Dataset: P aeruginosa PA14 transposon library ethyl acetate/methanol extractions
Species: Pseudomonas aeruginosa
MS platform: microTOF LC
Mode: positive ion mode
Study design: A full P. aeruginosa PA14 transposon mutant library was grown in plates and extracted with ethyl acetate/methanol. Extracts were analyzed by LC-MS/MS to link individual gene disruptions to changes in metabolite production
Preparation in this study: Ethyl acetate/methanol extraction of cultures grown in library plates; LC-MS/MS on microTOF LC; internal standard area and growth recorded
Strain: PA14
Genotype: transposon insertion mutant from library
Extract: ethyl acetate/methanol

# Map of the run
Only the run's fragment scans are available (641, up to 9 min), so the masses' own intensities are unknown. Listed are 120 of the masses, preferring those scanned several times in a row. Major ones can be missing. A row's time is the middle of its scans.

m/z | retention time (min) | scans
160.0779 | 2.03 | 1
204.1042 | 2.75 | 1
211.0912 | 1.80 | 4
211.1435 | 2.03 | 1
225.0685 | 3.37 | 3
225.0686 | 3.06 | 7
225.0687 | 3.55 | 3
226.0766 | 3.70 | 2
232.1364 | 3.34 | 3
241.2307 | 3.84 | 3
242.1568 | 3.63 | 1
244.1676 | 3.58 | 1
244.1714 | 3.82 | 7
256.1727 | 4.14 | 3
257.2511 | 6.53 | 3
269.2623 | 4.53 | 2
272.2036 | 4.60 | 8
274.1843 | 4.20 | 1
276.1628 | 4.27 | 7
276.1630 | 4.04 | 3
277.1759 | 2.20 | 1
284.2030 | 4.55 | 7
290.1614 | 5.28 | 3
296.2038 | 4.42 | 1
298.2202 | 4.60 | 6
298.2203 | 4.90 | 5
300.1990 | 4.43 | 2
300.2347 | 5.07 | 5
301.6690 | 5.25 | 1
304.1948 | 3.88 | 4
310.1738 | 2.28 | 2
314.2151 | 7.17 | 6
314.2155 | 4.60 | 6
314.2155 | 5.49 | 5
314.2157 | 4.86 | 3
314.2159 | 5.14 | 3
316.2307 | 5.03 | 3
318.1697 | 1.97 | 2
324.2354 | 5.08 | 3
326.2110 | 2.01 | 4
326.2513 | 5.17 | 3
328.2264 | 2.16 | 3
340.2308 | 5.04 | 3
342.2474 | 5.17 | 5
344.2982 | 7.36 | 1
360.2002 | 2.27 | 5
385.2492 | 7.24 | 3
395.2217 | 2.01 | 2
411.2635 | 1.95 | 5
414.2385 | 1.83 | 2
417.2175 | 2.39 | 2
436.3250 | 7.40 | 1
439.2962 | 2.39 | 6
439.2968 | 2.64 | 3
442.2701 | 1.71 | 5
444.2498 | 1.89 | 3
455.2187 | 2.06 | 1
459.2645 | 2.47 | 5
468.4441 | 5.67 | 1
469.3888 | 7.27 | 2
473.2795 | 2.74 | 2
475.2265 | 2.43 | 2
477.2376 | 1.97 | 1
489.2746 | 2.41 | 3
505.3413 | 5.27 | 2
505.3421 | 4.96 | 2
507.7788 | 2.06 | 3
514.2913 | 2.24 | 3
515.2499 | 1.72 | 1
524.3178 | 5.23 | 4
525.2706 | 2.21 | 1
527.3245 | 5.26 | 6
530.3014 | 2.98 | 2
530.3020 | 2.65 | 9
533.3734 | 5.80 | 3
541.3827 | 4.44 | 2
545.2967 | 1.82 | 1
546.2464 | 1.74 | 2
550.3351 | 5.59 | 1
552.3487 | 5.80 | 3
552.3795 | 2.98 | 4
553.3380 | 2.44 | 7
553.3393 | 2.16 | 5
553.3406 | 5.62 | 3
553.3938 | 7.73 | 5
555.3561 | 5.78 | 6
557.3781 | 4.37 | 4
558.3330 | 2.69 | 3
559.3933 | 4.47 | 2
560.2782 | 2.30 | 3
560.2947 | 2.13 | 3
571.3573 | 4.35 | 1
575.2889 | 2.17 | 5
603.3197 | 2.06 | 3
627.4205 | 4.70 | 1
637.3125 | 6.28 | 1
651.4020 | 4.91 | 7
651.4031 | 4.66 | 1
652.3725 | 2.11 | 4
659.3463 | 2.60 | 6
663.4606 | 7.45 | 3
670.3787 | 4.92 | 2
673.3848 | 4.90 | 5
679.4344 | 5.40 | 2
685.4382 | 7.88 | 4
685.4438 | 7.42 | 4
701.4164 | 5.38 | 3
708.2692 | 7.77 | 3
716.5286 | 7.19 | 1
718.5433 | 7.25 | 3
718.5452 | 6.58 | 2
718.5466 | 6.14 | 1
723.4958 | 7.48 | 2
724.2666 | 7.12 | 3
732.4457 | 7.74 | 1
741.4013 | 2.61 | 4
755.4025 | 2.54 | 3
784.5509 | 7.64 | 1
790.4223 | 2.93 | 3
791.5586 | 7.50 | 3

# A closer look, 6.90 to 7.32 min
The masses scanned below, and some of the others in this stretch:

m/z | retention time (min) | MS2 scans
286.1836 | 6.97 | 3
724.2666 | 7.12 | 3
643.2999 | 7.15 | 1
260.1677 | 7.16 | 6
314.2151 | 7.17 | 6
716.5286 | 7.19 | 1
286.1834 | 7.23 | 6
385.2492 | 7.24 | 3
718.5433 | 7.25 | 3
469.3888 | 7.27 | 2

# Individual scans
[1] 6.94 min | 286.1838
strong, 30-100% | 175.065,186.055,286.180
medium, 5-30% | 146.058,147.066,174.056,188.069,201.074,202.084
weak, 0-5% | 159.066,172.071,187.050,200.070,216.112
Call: Reads as calcium adduct ion (CaC15H29NNa+).

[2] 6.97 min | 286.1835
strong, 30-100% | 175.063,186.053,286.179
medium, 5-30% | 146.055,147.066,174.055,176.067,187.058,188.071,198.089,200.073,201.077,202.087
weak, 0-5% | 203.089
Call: Reads as calcium adduct ion (CaC15H29NNa+).

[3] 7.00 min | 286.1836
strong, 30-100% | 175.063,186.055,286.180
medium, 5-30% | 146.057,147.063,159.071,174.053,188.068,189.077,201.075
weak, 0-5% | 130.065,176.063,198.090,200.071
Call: Likely formula C18H23NO2 ([M+H]+, ion C18H24NO2+).
Peak assignments: 286.180: C18H24NO2+ precursor; 200.071: C12H10NO2+ (loss of C6H14); 198.090: C13H12NO+ (loss of C5H12O); 186.055: C11H8NO2+; 174.053: C10H8NO2+; 130.065: C9H8N+
Possible structures for C18H23NO2 [M+H]+ (probability): 1-hydroxy-2-(non-1-en-1-yl)quinolin-4-one, CCCCCCCC=Cc1cc(=O)c2ccccc2n1O: 15%; 1-hydroxy-2-[(E)-non-2-enyl]quinolin-4-one, CCCCCCC=CCc1cc(=O)c2ccccc2n1O: 5%; none of these: 80%

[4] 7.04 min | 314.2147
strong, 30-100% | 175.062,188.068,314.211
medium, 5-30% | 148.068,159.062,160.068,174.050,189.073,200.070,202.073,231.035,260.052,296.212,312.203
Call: Ion formula probably C20H28NO2+. This scan alone may not settle the call.

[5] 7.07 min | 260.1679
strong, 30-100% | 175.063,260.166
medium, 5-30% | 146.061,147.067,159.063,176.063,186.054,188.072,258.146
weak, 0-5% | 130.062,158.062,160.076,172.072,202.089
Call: [M+H]+ of C16H21NO2; best candidate, uncertain: 2-heptyl-3-hydroxy-4(1H)-Quinolone, CCCCCCCc1nc2ccccc2c(O)c1O.
Peak assignments: 260.166: C16H22NO2+ precursor; 202.089: C12H12NO2+ (loss of C4H10); 188.072: C11H10NO2+ (loss of C5H12); 160.076: C10H10NO+; 146.061: C9H8NO+
Possible structures for C16H21NO2 [M+H]+ (probability): 2-heptyl-3-hydroxy-4(1H)-Quinolone, CCCCCCCc1nc2ccccc2c(O)c1O: 51%; none of these: 49%

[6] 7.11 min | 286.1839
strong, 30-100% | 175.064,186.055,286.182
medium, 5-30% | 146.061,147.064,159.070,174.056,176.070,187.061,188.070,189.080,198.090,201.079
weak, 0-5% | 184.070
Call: Reads as calcium adduct ion (CaC17H28N+).

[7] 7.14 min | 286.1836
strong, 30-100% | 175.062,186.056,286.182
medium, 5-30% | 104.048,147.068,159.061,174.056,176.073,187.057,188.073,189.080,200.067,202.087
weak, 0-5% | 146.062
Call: Reads as calcium adduct ion (CaC15H29NNa+).

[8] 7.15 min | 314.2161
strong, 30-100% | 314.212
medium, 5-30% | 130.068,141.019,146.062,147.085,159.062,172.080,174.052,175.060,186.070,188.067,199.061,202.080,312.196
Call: Likely metal adduct ion. This scan alone may not settle the call.

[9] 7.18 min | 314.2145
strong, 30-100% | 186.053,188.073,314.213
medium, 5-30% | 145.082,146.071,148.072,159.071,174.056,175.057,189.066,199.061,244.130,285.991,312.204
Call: Ion formula probably C20H28NO2+. This scan alone may not settle the call.

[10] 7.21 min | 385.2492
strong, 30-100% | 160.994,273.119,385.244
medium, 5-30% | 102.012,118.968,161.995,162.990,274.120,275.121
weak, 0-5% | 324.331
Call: Likely formula C19H36N4S2 ([M+H]+, ion C19H37N4S2+).
Peak assignments: 385.244: C19H37N4S2+ precursor; 273.119: C11H21N4S2+
Possible structures for C19H36N4S2 [M+H]+ (probability): 6-(dioctylamino)-1H-1,3,5-triazine-2,4-dithione, CCCCCCCCN(CCCCCCCC)c1nc(=S)[nH]c(=S)[nH]1: 10%; 6-[bis(2-ethylhexyl)amino]-1H-1,3,5-triazine-2,4-dithione, CCCCC(CC)CN(CC(CC)CCCC)c1nc(=S)[nH]c(=S)[nH]1: 6%; none of these: 84%

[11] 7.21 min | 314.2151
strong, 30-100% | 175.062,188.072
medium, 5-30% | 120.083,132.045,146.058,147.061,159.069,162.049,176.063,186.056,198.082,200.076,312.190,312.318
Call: Ion formula probably C20H28NO2+. This scan alone may not settle the call.
Peak assignments: 188.072: C11H10NO2+; 186.056: C11H8NO2+; 146.058: C9H8NO+; 132.045: C8H6NO+; 120.083: C8H10N+
Possible structures for C20H27NO2 [M+H]+ (probability): 1-hydroxy-2-[(Z)-undec-4-enyl]quinolin-4-one, CCCCCCC=CCCCc1cc(=O)c2ccccc2n1O: 23%; none of these: 77%

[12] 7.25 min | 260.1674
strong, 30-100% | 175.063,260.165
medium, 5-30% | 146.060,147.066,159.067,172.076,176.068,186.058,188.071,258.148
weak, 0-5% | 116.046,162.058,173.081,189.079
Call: [M+H]+ of C16H21NO2; best candidate, uncertain: 2-heptyl-3-hydroxy-4(1H)-Quinolone, CCCCCCCc1nc2ccccc2c(O)c1O.
Peak assignments: 260.165: C16H22NO2+ precursor; 188.071: C11H10NO2+ (loss of C5H12); 172.076: C11H10NO+ (loss of C5H12O); 146.060: C9H8NO+
Possible structures for C16H21NO2 [M+H]+ (probability): 2-heptyl-3-hydroxy-4(1H)-Quinolone, CCCCCCCc1nc2ccccc2c(O)c1O: 52%; none of these: 48%

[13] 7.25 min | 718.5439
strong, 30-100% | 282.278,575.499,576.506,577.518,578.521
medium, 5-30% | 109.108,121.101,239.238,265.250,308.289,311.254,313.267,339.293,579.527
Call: Tentatively the lipid PE 34:1 (C39H76NO8P, [M+H]+).
Peak assignments: 578.521: C33H73NO4P+; 577.518: C37H69O4+; 576.506: C33H71NO4P+; 282.278: C18H36NO+; 265.250: C18H33O+; 239.238: C16H31O+; 121.101: C9H13+

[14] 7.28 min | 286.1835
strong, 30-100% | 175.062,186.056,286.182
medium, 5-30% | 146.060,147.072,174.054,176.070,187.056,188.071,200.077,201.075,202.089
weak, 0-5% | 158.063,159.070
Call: Reads as calcium adduct ion (CaC15H29NNa+).

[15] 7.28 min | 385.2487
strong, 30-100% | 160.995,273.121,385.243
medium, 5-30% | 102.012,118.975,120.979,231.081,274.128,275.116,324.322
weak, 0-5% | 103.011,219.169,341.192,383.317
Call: Likely formula C19H36N4S2 ([M+H]+, ion C19H37N4S2+).
Peak assignments: 385.243: C19H37N4S2+ precursor; 273.121: C11H21N4S2+
Possible structures for C19H36N4S2 [M+H]+ (probability): 4,6-bis(octylsulfanyl)-1,3,5-triazin-2-amine, CCCCCCCCSc1nc(N)nc(SCCCCCCCC)n1: 23%; 6-(dioctylamino)-1H-1,3,5-triazine-2,4-dithione, CCCCCCCCN(CCCCCCCC)c1nc(=S)[nH]c(=S)[nH]1: 9%; CCCCC(CC)CSc1nc(N)nc(SCC(CC)CCCC)n1 (in silico): 7%; 6-[bis(2-ethylhexyl)amino]-1H-1,3,5-triazine-2,4-dithione, CCCCC(CC)CN(CC(CC)CCCC)c1nc(=S)[nH]c(=S)[nH]1: 3%; none of these: 58%

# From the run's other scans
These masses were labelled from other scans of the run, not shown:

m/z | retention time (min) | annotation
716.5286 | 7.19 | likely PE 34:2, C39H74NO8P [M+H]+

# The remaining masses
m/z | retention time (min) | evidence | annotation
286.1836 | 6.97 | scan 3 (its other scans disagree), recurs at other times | probably C18H23NO2 [M+H]+ (perhaps background, or a peak's tail)
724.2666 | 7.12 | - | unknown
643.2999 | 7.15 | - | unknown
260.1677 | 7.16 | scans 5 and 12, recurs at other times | tentatively 2-heptyl-3-hydroxy-4(1H)-Quinolone, C16H21NO2 [M+H]+ (perhaps background, or a peak's tail)
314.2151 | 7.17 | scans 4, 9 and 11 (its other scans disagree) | tentatively C20H28NO2+
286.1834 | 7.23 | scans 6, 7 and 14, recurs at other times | probably a calcium adduct ion (perhaps background, or a peak's tail)
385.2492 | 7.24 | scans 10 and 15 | probably C19H36N4S2 [M+H]+
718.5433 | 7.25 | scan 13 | tentatively PE 34:1, C39H76NO8P [M+H]+
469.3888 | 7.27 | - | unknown